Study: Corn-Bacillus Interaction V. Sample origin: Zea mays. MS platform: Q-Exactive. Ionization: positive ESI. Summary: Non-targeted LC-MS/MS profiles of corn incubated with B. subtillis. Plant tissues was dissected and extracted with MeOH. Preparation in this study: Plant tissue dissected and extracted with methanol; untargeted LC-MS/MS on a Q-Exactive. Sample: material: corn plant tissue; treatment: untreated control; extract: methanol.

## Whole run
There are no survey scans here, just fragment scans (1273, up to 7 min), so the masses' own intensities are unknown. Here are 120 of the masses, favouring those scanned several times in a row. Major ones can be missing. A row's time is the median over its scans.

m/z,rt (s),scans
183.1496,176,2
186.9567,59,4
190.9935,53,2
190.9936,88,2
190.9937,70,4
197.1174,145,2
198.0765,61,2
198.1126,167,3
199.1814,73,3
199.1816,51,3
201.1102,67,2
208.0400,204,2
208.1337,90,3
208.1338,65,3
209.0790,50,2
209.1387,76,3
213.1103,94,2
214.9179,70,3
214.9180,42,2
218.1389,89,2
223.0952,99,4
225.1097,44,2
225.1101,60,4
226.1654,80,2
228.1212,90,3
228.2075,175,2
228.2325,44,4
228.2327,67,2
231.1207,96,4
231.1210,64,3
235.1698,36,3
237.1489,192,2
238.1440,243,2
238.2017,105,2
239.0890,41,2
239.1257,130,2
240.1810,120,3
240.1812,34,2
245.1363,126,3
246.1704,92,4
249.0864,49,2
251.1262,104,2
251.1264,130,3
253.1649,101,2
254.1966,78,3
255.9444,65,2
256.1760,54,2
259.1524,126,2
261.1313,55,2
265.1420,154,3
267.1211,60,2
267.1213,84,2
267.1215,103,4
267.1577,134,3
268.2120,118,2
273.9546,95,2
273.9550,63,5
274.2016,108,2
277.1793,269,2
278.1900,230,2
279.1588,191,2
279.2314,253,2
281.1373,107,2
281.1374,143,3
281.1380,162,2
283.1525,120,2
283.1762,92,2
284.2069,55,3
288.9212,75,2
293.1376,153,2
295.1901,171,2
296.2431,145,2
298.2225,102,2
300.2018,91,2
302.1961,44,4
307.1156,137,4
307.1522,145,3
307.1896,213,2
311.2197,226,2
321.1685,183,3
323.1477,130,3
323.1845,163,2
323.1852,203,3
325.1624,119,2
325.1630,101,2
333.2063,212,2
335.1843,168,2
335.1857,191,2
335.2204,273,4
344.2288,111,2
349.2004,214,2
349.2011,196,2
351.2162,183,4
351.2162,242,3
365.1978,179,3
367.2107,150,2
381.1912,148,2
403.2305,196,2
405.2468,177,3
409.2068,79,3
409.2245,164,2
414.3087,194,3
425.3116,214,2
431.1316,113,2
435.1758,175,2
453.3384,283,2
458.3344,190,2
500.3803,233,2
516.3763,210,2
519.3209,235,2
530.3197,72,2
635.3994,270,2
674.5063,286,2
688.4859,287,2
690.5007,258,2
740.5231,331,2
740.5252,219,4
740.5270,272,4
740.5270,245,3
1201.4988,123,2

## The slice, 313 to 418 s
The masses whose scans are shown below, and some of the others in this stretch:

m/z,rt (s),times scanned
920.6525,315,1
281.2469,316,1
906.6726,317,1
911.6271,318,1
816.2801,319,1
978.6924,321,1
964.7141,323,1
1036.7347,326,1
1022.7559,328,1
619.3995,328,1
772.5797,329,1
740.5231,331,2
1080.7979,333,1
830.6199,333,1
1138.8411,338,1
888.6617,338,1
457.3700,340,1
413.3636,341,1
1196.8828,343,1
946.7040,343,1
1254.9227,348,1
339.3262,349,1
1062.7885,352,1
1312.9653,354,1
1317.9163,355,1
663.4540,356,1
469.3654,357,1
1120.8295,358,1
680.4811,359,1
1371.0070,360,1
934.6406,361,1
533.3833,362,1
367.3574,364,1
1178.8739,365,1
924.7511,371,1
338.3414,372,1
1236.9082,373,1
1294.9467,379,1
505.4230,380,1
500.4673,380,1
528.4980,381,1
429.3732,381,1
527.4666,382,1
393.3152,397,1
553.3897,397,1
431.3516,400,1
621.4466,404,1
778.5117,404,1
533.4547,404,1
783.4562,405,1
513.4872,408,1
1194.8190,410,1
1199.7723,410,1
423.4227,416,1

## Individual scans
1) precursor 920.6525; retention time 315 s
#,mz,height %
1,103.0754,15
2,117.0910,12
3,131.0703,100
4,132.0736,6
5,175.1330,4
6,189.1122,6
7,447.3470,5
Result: Ion formula probably C45H94NO17+. Confidence 0.66.
Annotated peaks:
447.3470 = C28H47O4+
189.1122 = C9H17O4+
175.1330 = C9H19O3+
131.0703 = C6H11O3+
117.0910 = C6H13O2+
103.0754 = C5H11O2+
Candidates for C45H90O17 [M+NH4]+, with the chance of each:
CC(O)COC(C)COC(C)COC(C)COC(C)COC(C)COC(C)COC(C)COC(C)COC(C)COC(C)COC(C)COC(C)COC(C)COC(C)C(=O)O (in silico) (12%)
CC(O)COC(C)COC(C)COC(C)COC(C)COC(C)COC(C)COC(C)COC(C)COC(C)COC(C)COC(C)COC(C)COC(C)COCCC(=O)O (5%)
not listed (83%)

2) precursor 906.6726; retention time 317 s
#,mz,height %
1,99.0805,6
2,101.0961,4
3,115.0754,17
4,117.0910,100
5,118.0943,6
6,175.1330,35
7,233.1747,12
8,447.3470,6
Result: [M+NH4]+ of C45H92O16, probably CC(O)COC(C)COC(C)COC(C)COC(C)COC(C)COC(C)COC(C)COC(C)COC(C)COC(C)COC(C)COC(C)COC(C)COC(C)CO. Confidence 0.77. Likely class: Organooxygen compounds.
Annotated peaks:
447.3470 = C28H47O4+
233.1747 = C12H25O4+
175.1330 = C9H19O3+
117.0910 = C6H13O2+
115.0754 = C6H11O2+
101.0961 = C6H13O+
99.0805 = C6H11O+
Candidates for C45H92O16 [M+NH4]+, with the chance of each:
CC(O)COC(C)COC(C)COC(C)COC(C)COC(C)COC(C)COC(C)COC(C)COC(C)COC(C)COC(C)COC(C)COC(C)COC(C)CO (77%)
not listed (23%)

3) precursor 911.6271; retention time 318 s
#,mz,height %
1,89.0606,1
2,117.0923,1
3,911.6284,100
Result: Elutes with scan 2, and the two masses fit one molecule, C45H92O16, as [M+NH4]+ there and [M+Na]+ here. [M+Na]+ of C45H92O16, probably CC(O)COC(C)COC(C)COC(C)COC(C)COC(C)COC(C)COC(C)COC(C)COC(C)COC(C)COC(C)COC(C)COC(C)COC(C)CO. Confidence 0.72. Likely class: Organooxygen compounds. This ion alone may not settle the call.
Annotated peaks:
911.6284 = C45H92NaO16+ precursor
117.0923 = C6H13O2+
89.0606 = C4H9O2+ from *COC(C)CO

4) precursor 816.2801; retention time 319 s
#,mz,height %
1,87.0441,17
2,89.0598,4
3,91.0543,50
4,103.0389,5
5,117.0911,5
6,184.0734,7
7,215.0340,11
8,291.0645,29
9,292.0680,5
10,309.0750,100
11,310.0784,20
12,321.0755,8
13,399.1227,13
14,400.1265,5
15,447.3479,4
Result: By mass alone: 91.0543 C7H7+, 87.0441 C4H7O2+. Often a marker: 91.0543 (benzyl or tropylium); isomers are possible.

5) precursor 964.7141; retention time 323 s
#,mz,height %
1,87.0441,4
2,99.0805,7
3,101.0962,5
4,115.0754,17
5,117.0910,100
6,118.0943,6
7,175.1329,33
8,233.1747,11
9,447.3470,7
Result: [M+NH4]+ of C48H98O17, probably CC(O)COC(C)COC(C)COC(C)COC(C)COC(C)COC(C)COC(C)COC(C)COC(C)COC(C)COC(C)COC(C)COC(C)COC(C)COC(C)CO. Confidence 0.75. Likely class: Organooxygen compounds.
Annotated peaks:
447.3470 = C28H47O4+
233.1747 = C12H25O4+
175.1329 = C9H19O3+
117.0910 = C6H13O2+
115.0754 = C6H11O2+
101.0962 = C6H13O+
99.0805 = C6H11O+
87.0441 = C4H7O2+
Candidates for C48H98O17 [M+NH4]+, with the chance of each:
CC(O)COC(C)COC(C)COC(C)COC(C)COC(C)COC(C)COC(C)COC(C)COC(C)COC(C)COC(C)COC(C)COC(C)COC(C)COC(C)CO (75%)
not listed (25%)

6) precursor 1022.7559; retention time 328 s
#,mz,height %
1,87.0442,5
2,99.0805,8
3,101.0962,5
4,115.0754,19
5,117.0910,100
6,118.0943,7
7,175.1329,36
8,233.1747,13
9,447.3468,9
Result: Tentatively CC(O)COC(C)COC(C)COC(C)COC(C)COC(C)COC(C)COC(C)COC(C)COC(C)COC(C)COC(C)COC(C)COC(C)COC(C)COC(C)COC(C)CO (C51H104O18, [M+NH4]+). Confidence 0.60.
Annotated peaks:
447.3468 = C28H47O4+
233.1747 = C12H25O4+
175.1329 = C9H19O3+
117.0910 = C6H13O2+
115.0754 = C6H11O2+
101.0962 = C6H13O+
99.0805 = C6H11O+
87.0442 = C4H7O2+
Candidates for C51H104O18 [M+NH4]+, with the chance of each:
CC(O)COC(C)COC(C)COC(C)COC(C)COC(C)COC(C)COC(C)COC(C)COC(C)COC(C)COC(C)COC(C)COC(C)COC(C)COC(C)COC(C)CO (60%)
not listed (40%)

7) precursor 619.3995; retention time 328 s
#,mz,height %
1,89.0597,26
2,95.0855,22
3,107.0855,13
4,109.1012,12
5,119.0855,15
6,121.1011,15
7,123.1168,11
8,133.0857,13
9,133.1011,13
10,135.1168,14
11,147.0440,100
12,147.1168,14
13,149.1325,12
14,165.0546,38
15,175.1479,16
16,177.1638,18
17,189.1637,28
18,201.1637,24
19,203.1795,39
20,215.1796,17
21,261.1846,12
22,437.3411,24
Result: [M+H]+ of C39H54O6; a weak lead is 3-O-cis-Coumaroylmaslinic acid, CC1(C)CCC2(C(=O)O)CCC3(C)C(=CCC4C5(C)CC(O)C(OC(=O)C=Cc6ccc(O)cc6)C(C)(C)C5CCC43C)C2C1 or something close to it. Confidence 0.52.
Annotated peaks:
437.3411 = C30H45O2+
261.1846 = C17H25O2+
215.1796 = C16H23+
203.1795 = C15H23+
201.1637 = C15H21+
189.1637 = C14H21+
177.1638 = C13H21+
175.1479 = C13H19+
165.0546 = C9H9O3+
149.1325 = C11H17+
147.1168 = C11H15+
147.0440 = C9H7O2+
135.1168 = C10H15+
133.1011 = C10H13+
123.1168 = C9H15+
121.1011 = C9H13+
119.0855 = C9H11+
109.1012 = C8H13+
107.0855 = C8H11+
95.0855 = C7H11+
Candidates for C39H54O6 [M+H]+, with the chance of each:
3-O-cis-Coumaroylmaslinic acid, CC1(C)CCC2(C(=O)O)CCC3(C)C(=CCC4C5(C)CC(O)C(OC(=O)C=Cc6ccc(O)cc6)C(C)(C)C5CCC43C)C2C1 (17%)
CC1CCC2(C(=O)O)CCC3(C)C(=CCC4C5(C)CC(O)C(OC(=O)C=Cc6ccc(O)cc6)C(C)(C)C5CCC43C)C2C1C (9%)
not listed (74%)

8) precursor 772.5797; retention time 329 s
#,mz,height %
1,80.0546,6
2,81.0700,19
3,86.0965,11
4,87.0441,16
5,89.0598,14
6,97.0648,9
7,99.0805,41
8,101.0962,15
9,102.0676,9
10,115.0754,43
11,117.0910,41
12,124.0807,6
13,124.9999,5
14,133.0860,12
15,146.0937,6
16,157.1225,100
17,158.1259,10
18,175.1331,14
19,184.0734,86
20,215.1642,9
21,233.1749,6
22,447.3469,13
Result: Ion formula probably C43H83NO8P+.
Annotated peaks:
447.3469 = C28H47O4+
233.1749 = C12H25O4+
215.1642 = C12H23O3+
184.0734 = C5H15NO4P+
175.1331 = C9H19O3+
157.1225 = C9H17O2+
124.9999 = C2H6O4P+
117.0910 = C6H13O2+
115.0754 = C6H11O2+
101.0962 = C6H13O+
99.0805 = C6H11O+
97.0648 = C6H9O+
87.0441 = C4H7O2+
86.0965 = C5H12N+
81.0700 = C6H9+

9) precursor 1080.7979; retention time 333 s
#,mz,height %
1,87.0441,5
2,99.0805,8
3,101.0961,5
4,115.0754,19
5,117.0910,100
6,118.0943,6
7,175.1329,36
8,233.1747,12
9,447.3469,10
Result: Tentatively CC(O)COC(C)COC(C)COC(C)COC(C)COC(C)COC(C)COC(C)COC(C)COC(C)COC(C)COC(C)COC(C)COC(C)COC(C)COC(C)COC(C)COC(C)CO (C54H110O19, [M+NH4]+). Confidence 0.63. Likely class: Organooxygen compounds.
Annotated peaks:
447.3469 = C28H47O4+
233.1747 = C12H25O4+
175.1329 = C9H19O3+
117.0910 = C6H13O2+
115.0754 = C6H11O2+
101.0961 = C6H13O+
99.0805 = C6H11O+
87.0441 = C4H7O2+
Candidates for C54H110O19 [M+NH4]+, with the chance of each:
CC(O)COC(C)COC(C)COC(C)COC(C)COC(C)COC(C)COC(C)COC(C)COC(C)COC(C)COC(C)COC(C)COC(C)COC(C)COC(C)COC(C)COC(C)CO (63%)
not listed (37%)

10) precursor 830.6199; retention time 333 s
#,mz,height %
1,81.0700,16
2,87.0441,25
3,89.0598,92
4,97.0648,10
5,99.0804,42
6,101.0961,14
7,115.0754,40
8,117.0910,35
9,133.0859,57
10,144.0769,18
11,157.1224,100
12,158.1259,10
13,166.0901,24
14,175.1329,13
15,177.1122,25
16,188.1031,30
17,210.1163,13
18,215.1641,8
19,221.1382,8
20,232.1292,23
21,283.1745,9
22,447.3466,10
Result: By mass alone: 89.0598 C4H9O2+, 87.0441 C4H7O2+, 81.0700 C6H9+. Often a marker: 89.0598 (polyethylene glycol unit); isomers are possible.

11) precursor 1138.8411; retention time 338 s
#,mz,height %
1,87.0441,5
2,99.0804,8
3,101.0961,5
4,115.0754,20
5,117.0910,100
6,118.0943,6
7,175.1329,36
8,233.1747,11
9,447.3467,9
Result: Tentatively CC(O)COC(C)COC(C)COC(C)COC(C)COC(C)COC(C)COC(C)COC(C)COC(C)COC(C)COC(C)COC(C)COC(C)COC(C)COC(C)COC(C)COC(C)COC(C)CO (C57H116O20, [M+NH4]+). Confidence 0.62.
Annotated peaks:
447.3467 = C28H47O4+
233.1747 = C12H25O4+
175.1329 = C9H19O3+
117.0910 = C6H13O2+
115.0754 = C6H11O2+
101.0961 = C6H13O+
99.0804 = C6H11O+
87.0441 = C4H7O2+
Candidates for C57H116O20 [M+NH4]+, with the chance of each:
CC(O)COC(C)COC(C)COC(C)COC(C)COC(C)COC(C)COC(C)COC(C)COC(C)COC(C)COC(C)COC(C)COC(C)COC(C)COC(C)COC(C)COC(C)COC(C)CO (62%)
not listed (38%)

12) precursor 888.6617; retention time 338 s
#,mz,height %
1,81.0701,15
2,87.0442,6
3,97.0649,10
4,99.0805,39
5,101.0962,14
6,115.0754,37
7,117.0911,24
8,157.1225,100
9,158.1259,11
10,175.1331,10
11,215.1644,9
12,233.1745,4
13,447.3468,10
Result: By mass alone: 87.0442 C4H7O2+, 81.0701 C6H9+.

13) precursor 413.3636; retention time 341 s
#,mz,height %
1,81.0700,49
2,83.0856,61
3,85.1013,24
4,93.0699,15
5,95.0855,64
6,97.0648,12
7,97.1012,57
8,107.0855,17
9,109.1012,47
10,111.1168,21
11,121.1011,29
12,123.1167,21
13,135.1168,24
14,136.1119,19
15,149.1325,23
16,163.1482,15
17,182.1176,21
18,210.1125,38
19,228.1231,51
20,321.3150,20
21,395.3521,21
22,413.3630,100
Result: Likely the lipid MG 22:1 (C25H48O4, [M+H]+). This scan alone may not settle the call. Confidence 0.73.
Annotated peaks:
413.3630 = C25H49O4+ precursor
395.3521 = C25H47O3+ (loss of H2O)
321.3150 = C22H41O+ (loss of C3H8O3)
163.1482 = C12H19+
149.1325 = C11H17+
135.1168 = C10H15+
123.1167 = C9H15+
121.1011 = C9H13+
111.1168 = C8H15+
109.1012 = C8H13+
107.0855 = C8H11+
97.1012 = C7H13+
97.0648 = C6H9O+
95.0855 = C7H11+
93.0699 = C7H9+
85.1013 = C6H13+
83.0856 = C6H11+
81.0700 = C6H9+

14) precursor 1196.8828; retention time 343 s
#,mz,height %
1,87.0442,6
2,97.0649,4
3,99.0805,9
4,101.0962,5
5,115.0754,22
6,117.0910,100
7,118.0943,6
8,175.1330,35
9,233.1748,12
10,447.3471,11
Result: Tentatively CC(O)COC(C)COC(C)COC(C)COC(C)COC(C)COC(C)COC(C)COC(C)COC(C)COC(C)COC(C)COC(C)COC(C)COC(C)COC(C)COC(C)COC(C)COC(C)COC(C)CO (C60H122O21, [M+NH4]+). Confidence 0.66.
Annotated peaks:
447.3471 = C28H47O4+
233.1748 = C12H25O4+
175.1330 = C9H19O3+
117.0910 = C6H13O2+
115.0754 = C6H11O2+
101.0962 = C6H13O+
99.0805 = C6H11O+
97.0649 = C6H9O+
87.0442 = C4H7O2+
Candidates for C60H122O21 [M+NH4]+, with the chance of each:
CC(O)COC(C)COC(C)COC(C)COC(C)COC(C)COC(C)COC(C)COC(C)COC(C)COC(C)COC(C)COC(C)COC(C)COC(C)COC(C)COC(C)COC(C)COC(C)COC(C)CO (66%)
not listed (34%)

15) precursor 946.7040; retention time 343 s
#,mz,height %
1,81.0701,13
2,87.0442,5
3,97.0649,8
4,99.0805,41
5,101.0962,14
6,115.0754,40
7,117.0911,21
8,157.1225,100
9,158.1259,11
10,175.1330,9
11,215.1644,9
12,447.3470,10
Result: Ion formula probably C48H100NO16+. Confidence 0.57.
Annotated peaks:
447.3470 = C28H47O4+
215.1644 = C12H23O3+
175.1330 = C9H19O3+
157.1225 = C9H17O2+
117.0911 = C6H13O2+
115.0754 = C6H11O2+
101.0962 = C6H13O+
99.0805 = C6H11O+
97.0649 = C6H9O+
87.0442 = C4H7O2+
81.0701 = C6H9+
Candidates for C48H96O16 [M+NH4]+, with the chance of each:
C=CCOCC(C)OCC(C)OCC(C)OCC(C)OCC(C)OCC(C)OCC(C)OCC(C)OCC(C)OCC(C)OCC(C)OCC(C)OCC(C)OCC(C)OCC(C)O (in silico) (10%)
C=CCOC(C)COC(C)COC(C)COC(C)COC(C)COC(C)COC(C)COC(C)COC(C)COC(C)COC(C)COC(C)COC(C)COC(C)COC(C)CO (in silico) (4%)
not listed (86%)

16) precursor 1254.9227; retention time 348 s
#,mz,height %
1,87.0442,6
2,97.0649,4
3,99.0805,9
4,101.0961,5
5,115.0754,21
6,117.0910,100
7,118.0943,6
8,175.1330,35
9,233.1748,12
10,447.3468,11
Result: [M+NH4]+ of C63H128O22, probably CC(O)COC(C)COC(C)COC(C)COC(C)COC(C)COC(C)COC(C)COC(C)COC(C)COC(C)COC(C)COC(C)COC(C)COC(C)COC(C)COC(C)COC(C)COC(C)COC(C)COC(C)CO. Confidence 0.76.
Annotated peaks:
447.3468 = C28H47O4+
233.1748 = C12H25O4+
175.1330 = C9H19O3+
117.0910 = C6H13O2+
115.0754 = C6H11O2+
101.0961 = C6H13O+
99.0805 = C6H11O+
97.0649 = C6H9O+
87.0442 = C4H7O2+
Candidates for C63H128O22 [M+NH4]+, with the chance of each:
CC(O)COC(C)COC(C)COC(C)COC(C)COC(C)COC(C)COC(C)COC(C)COC(C)COC(C)COC(C)COC(C)COC(C)COC(C)COC(C)COC(C)COC(C)COC(C)COC(C)COC(C)CO (76%)
not listed (24%)

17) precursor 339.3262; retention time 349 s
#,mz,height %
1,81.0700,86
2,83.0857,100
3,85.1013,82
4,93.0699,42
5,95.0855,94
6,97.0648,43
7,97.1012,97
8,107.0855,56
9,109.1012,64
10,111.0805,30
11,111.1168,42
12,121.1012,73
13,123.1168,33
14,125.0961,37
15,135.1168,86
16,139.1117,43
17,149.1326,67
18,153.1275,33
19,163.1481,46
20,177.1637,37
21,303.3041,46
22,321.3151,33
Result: A weak lead: FA 18:1 ester of butanol, C22H42O2, [M+H]+. Confidence 0.65.
Annotated peaks:
321.3151 = C22H41O+ (loss of H2O)
303.3041 = C22H39+ (loss of 2 H2O)
177.1637 = C13H21+
163.1481 = C12H19+
153.1275 = C10H17O+
149.1326 = C11H17+
139.1117 = C9H15O+
135.1168 = C10H15+
125.0961 = C8H13O+
123.1168 = C9H15+
121.1012 = C9H13+
111.1168 = C8H15+
111.0805 = C7H11O+
109.1012 = C8H13+
107.0855 = C8H11+
97.1012 = C7H13+
97.0648 = C6H9O+
95.0855 = C7H11+
93.0699 = C7H9+
85.1013 = C6H13+
83.0857 = C6H11+
81.0700 = C6H9+

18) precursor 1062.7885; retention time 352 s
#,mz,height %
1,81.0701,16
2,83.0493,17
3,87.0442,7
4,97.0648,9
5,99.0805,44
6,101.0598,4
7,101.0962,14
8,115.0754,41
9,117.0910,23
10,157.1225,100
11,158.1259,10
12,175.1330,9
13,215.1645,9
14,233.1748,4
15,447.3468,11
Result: By mass alone: 87.0442 C4H7O2+, 81.0701 C6H9+.

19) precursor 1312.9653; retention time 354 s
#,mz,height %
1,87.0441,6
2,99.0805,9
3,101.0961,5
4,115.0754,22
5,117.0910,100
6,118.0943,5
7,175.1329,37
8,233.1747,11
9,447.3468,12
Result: Tentatively CC(O)COC(C)COC(C)COC(C)COC(C)COC(C)COC(C)COC(C)COC(C)COC(C)COC(C)COC(C)COC(C)COC(C)COC(C)COC(C)COC(C)COC(C)COC(C)COC(C)COC(C)COC(C)CO (C66H134O23, [M+NH4]+). Confidence 0.63.
Annotated peaks:
447.3468 = C28H47O4+
233.1747 = C12H25O4+
175.1329 = C9H19O3+
117.0910 = C6H13O2+
115.0754 = C6H11O2+
101.0961 = C6H13O+
99.0805 = C6H11O+
87.0441 = C4H7O2+
Candidates for C66H134O23 [M+NH4]+, with the chance of each:
CC(O)COC(C)COC(C)COC(C)COC(C)COC(C)COC(C)COC(C)COC(C)COC(C)COC(C)COC(C)COC(C)COC(C)COC(C)COC(C)COC(C)COC(C)COC(C)COC(C)COC(C)COC(C)CO (63%)
not listed (37%)

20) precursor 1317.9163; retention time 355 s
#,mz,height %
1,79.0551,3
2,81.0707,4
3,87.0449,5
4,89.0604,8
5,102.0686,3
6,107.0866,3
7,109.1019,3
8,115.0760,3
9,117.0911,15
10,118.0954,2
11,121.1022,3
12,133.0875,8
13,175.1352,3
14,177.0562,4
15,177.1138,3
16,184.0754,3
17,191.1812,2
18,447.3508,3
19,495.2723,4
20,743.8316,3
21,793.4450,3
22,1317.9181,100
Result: Comes out with scan 19, and together they fit one molecule, C66H134O23, as [M+NH4]+ there and [M+Na]+ here. Tentatively CC(O)COC(C)COC(C)COC(C)COC(C)COC(C)COC(C)COC(C)COC(C)COC(C)COC(C)COC(C)COC(C)COC(C)COC(C)COC(C)COC(C)COC(C)COC(C)COC(C)COC(C)COC(C)CO (C66H134O23, [M+Na]+). This ion alone may not settle the call. Confidence 0.58.
Annotated peaks:
1317.9181 = C66H134NaO23+ precursor
447.3508 = C28H47O4+
177.0562 = C10H9O3+
121.1022 = C9H13+
117.0911 = C6H13O2+
115.0760 = C6H11O2+
109.1019 = C8H13+
107.0866 = C8H11+
89.0604 = C4H9O2+
87.0449 = C4H7O2+
81.0707 = C6H9+
79.0551 = C6H7+

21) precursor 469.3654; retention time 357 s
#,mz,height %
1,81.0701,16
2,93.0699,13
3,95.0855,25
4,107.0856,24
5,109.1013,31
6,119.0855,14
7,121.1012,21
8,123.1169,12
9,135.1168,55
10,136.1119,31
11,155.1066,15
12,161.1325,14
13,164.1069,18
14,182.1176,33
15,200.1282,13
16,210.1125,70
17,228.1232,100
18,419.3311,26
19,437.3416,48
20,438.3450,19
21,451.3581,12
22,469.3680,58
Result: Ion formula probably C31H49O3+. This scan alone may not settle the call. Confidence 0.87.
Annotated peaks:
469.3680 = C31H49O3+ precursor
451.3581 = C31H47O2+ (loss of H2O)
437.3416 = C30H45O2+ (loss of CH4O)
419.3311 = C30H43O+
161.1325 = C12H17+
155.1066 = C9H15O2+
135.1168 = C10H15+
123.1169 = C9H15+
121.1012 = C9H13+
119.0855 = C9H11+
109.1013 = C8H13+
107.0856 = C8H11+
95.0855 = C7H11+
93.0699 = C7H9+
81.0701 = C6H9+

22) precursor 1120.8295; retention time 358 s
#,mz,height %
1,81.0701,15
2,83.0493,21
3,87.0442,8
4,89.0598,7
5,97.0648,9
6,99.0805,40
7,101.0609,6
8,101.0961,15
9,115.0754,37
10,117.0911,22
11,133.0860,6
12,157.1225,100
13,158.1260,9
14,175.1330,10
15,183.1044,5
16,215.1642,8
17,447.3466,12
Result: By mass alone: 101.0609 C5H9O2+, 89.0598 C4H9O2+, 87.0442 C4H7O2+, 81.0701 C6H9+.

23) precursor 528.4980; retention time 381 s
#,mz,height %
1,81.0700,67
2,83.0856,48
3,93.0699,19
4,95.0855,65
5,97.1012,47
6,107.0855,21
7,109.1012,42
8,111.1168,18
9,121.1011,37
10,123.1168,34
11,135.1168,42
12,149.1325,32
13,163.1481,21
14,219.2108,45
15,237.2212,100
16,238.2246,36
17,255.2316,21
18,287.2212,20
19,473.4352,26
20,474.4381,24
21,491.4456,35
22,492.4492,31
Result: Likely formula C32H62O4 ([M+NH4]+, ion C32H66NO4+). Confidence 0.95. Likely class: Fatty Acyls.
Annotated peaks:
287.2212 = C16H31O4+
255.2316 = C16H31O2+
237.2212 = C16H29O+
219.2108 = C16H27+
163.1481 = C12H19+
149.1325 = C11H17+
135.1168 = C10H15+
123.1168 = C9H15+
121.1011 = C9H13+
111.1168 = C8H15+
109.1012 = C8H13+
107.0855 = C8H11+
97.1012 = C7H13+
95.0855 = C7H11+
93.0699 = C7H9+
83.0856 = C6H11+
81.0700 = C6H9+

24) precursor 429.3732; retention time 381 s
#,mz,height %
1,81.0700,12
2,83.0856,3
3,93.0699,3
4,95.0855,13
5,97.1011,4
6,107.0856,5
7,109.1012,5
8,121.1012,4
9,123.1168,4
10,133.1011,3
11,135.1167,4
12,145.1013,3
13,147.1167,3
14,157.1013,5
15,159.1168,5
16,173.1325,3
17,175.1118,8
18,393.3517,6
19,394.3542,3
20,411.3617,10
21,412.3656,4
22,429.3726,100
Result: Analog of 7-Oxocholesterol (CC(C)CCCC(C)C1CCC2C3C(=O)C=C4CC(O)CCC4(C)C3CCC12C); mass difference +28.0313, +C2H4. 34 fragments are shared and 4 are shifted. Likely C29H48O2, observed as [M+H]+. Treat the relationship as a lead only.
Annotated peaks:
429.3726 = C29H49O2+ precursor
411.3617 = C29H47O+ (loss of H2O)
393.3517 = C29H45+ (loss of 2 H2O)
175.1118 = C12H15O+
173.1325 = C13H17+
159.1168 = C12H15+
157.1013 = C12H13+
147.1167 = C11H15+
145.1013 = C11H13+
135.1167 = C10H15+
133.1011 = C10H13+
123.1168 = C9H15+
121.1012 = C9H13+
109.1012 = C8H13+
107.0856 = C8H11+
97.1011 = C7H13+
95.0855 = C7H11+
93.0699 = C7H9+
83.0856 = C6H11+
81.0700 = C6H9+

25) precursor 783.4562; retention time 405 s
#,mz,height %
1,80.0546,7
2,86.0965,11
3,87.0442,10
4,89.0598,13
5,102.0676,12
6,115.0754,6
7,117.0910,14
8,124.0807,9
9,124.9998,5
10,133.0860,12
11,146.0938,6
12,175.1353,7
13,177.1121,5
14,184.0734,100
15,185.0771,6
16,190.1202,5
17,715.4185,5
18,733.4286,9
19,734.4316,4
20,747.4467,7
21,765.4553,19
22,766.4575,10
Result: By mass alone: 89.0598 C4H9O2+, 87.0442 C4H7O2+, 86.0965 C5H12N+.

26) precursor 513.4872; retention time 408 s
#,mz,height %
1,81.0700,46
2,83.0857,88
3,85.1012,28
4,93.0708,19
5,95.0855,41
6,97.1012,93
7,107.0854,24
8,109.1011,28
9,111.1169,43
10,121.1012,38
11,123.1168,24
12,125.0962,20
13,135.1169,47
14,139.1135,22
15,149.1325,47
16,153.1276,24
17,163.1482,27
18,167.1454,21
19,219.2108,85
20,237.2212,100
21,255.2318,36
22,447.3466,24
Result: Composition C32H65O4+; not identified further. Confidence 0.94.
Annotated peaks:
255.2318 = C16H31O2+
237.2212 = C16H29O+
219.2108 = C16H27+
163.1482 = C12H19+
153.1276 = C10H17O+
149.1325 = C11H17+
135.1169 = C10H15+
125.0962 = C8H13O+
123.1168 = C9H15+
121.1012 = C9H13+
111.1169 = C8H15+
109.1011 = C8H13+
107.0854 = C8H11+
97.1012 = C7H13+
95.0855 = C7H11+
93.0708 = C7H9+
85.1012 = C6H13+
83.0857 = C6H11+
81.0700 = C6H9+

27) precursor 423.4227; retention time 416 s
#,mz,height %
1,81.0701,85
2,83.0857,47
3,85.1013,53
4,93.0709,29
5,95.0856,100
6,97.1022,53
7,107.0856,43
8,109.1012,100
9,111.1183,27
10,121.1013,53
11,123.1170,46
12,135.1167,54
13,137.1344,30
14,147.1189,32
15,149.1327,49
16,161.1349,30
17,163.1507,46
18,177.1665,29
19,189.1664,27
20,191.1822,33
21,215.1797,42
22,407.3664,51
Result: Likely formula C28H54O2 ([M+H]+, ion C28H55O2+). Confidence 0.72.
Annotated peaks:
149.1327 = C11H17+
135.1167 = C10H15+
123.1170 = C9H15+
121.1013 = C9H13+
109.1012 = C8H13+
107.0856 = C8H11+
97.1022 = C7H13+
95.0856 = C7H11+
93.0709 = C7H9+
85.1013 = C6H13+
83.0857 = C6H11+
81.0701 = C6H9+

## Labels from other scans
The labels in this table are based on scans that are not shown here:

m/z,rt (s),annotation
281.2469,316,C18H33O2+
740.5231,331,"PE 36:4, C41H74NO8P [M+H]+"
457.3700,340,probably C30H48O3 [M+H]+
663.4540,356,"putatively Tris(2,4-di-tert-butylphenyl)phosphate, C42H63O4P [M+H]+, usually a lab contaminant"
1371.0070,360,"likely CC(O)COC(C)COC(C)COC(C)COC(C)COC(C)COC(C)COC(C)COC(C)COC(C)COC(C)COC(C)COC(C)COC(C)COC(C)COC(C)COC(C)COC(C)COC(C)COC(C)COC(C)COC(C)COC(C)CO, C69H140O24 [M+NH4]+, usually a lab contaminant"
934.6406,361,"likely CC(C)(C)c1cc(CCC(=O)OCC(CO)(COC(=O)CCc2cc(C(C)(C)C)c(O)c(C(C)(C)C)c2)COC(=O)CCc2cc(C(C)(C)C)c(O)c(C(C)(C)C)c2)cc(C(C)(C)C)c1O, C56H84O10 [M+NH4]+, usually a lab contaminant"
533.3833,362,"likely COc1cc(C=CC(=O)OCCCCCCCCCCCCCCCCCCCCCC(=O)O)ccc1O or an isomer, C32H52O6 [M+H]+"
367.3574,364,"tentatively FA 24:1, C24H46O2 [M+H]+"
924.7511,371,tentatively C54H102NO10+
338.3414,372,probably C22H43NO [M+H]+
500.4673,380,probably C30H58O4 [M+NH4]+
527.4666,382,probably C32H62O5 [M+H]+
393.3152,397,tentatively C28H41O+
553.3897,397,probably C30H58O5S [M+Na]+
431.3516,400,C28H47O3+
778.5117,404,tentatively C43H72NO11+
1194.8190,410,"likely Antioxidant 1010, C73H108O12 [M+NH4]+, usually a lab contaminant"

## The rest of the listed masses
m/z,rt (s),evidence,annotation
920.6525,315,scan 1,tentatively C45H94NO17+
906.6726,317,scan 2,"likely CC(O)COC(C)COC(C)COC(C)COC(C)COC(C)COC(C)COC(C)COC(C)COC(C)COC(C)COC(C)COC(C)COC(C)COC(C)CO, C45H92O16 [M+NH4]+, usually a lab contaminant"
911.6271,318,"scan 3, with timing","probably [M+Na]+ of the molecule that gives 906.6726 (C45H92O16), usually a lab contaminant"
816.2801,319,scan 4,no label
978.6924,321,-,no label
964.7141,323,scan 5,"likely CC(O)COC(C)COC(C)COC(C)COC(C)COC(C)COC(C)COC(C)COC(C)COC(C)COC(C)COC(C)COC(C)COC(C)COC(C)COC(C)CO, C48H98O17 [M+NH4]+, usually a lab contaminant"
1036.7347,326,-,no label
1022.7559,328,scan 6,"tentatively CC(O)COC(C)COC(C)COC(C)COC(C)COC(C)COC(C)COC(C)COC(C)COC(C)COC(C)COC(C)COC(C)COC(C)COC(C)COC(C)COC(C)CO, C51H104O18 [M+NH4]+, usually a lab contaminant"
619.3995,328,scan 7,"tentatively 3-O-cis-Coumaroylmaslinic acid or an isomer, C39H54O6 [M+H]+"
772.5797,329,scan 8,tentatively C43H83NO8P+
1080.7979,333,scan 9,"tentatively CC(O)COC(C)COC(C)COC(C)COC(C)COC(C)COC(C)COC(C)COC(C)COC(C)COC(C)COC(C)COC(C)COC(C)COC(C)COC(C)COC(C)COC(C)CO, C54H110O19 [M+NH4]+, usually a lab contaminant"
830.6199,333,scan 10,no label
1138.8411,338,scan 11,"tentatively CC(O)COC(C)COC(C)COC(C)COC(C)COC(C)COC(C)COC(C)COC(C)COC(C)COC(C)COC(C)COC(C)COC(C)COC(C)COC(C)COC(C)COC(C)COC(C)CO, C57H116O20 [M+NH4]+, usually a lab contaminant"
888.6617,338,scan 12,no label
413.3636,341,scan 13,"likely MG 22:1, C25H48O4 [M+H]+"
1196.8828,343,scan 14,"tentatively CC(O)COC(C)COC(C)COC(C)COC(C)COC(C)COC(C)COC(C)COC(C)COC(C)COC(C)COC(C)COC(C)COC(C)COC(C)COC(C)COC(C)COC(C)COC(C)COC(C)CO, C60H122O21 [M+NH4]+, usually a lab contaminant"
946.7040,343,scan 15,tentatively C48H100NO16+
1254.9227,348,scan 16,"likely CC(O)COC(C)COC(C)COC(C)COC(C)COC(C)COC(C)COC(C)COC(C)COC(C)COC(C)COC(C)COC(C)COC(C)COC(C)COC(C)COC(C)COC(C)COC(C)COC(C)COC(C)CO, C63H128O22 [M+NH4]+, usually a lab contaminant"
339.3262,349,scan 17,"tentatively FA 18:1 ester of butanol, C22H42O2 [M+H]+"
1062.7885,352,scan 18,no label
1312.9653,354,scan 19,"tentatively CC(O)COC(C)COC(C)COC(C)COC(C)COC(C)COC(C)COC(C)COC(C)COC(C)COC(C)COC(C)COC(C)COC(C)COC(C)COC(C)COC(C)COC(C)COC(C)COC(C)COC(C)COC(C)CO, C66H134O23 [M+NH4]+, usually a lab contaminant"
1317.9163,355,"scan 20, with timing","probably [M+Na]+ of the molecule that gives 1312.9653 (C66H134O23), usually a lab contaminant"
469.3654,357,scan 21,tentatively C31H49O3+
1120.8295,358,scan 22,no label
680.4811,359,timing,"probably [M+NH4]+ of the molecule that gives 663.4540 (putatively Tris(2,4-di-tert-butylphenyl)phosphate), usually a lab contaminant"
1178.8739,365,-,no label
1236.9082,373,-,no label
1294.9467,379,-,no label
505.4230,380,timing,probably [M+Na]+ of the molecule that gives 500.4673 (C30H58O4)
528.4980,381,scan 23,probably C32H62O4 [M+NH4]+
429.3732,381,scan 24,probably C29H48O2 [M+H]+
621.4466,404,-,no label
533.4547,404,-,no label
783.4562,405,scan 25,no label
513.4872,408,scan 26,C32H65O4+
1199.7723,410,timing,"probably [M+Na]+ of the molecule that gives 1194.8190 (likely Antioxidant 1010), usually a lab contaminant"
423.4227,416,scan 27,probably C28H54O2 [M+H]+

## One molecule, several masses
- At 317 s, 2 masses probably come from one molecule, likely CC(O)COC(C)COC(C)COC(C)COC(C)COC(C)COC(C)COC(C)COC(C)COC(C)COC(C)COC(C)COC(C)COC(C)COC(C)CO (C45H92O16), usually a lab contaminant: 906.6726 [M+NH4]+ and 911.6271 [M+Na]+.
- At 354 s, 2 masses probably come from one molecule, tentatively CC(O)COC(C)COC(C)COC(C)COC(C)COC(C)COC(C)COC(C)COC(C)COC(C)COC(C)COC(C)COC(C)COC(C)COC(C)COC(C)COC(C)COC(C)COC(C)COC(C)COC(C)COC(C)CO (C66H134O23), usually a lab contaminant: 1312.9653 [M+NH4]+ and 1317.9163 [M+Na]+.
- At 356 s, 2 masses probably come from one molecule, putatively Tris(2,4-di-tert-butylphenyl)phosphate (C42H63O4P), usually a lab contaminant: 663.4540 [M+H]+ and 680.4811 [M+NH4]+.
- At 380 s, 2 masses probably come from one molecule, C30H58O4: 500.4673 [M+NH4]+ and 505.4230 [M+Na]+.
- At 410 s, 2 masses probably come from one molecule, likely Antioxidant 1010 (C73H108O12), usually a lab contaminant: 1194.8190 [M+NH4]+ and 1199.7723 [M+Na]+.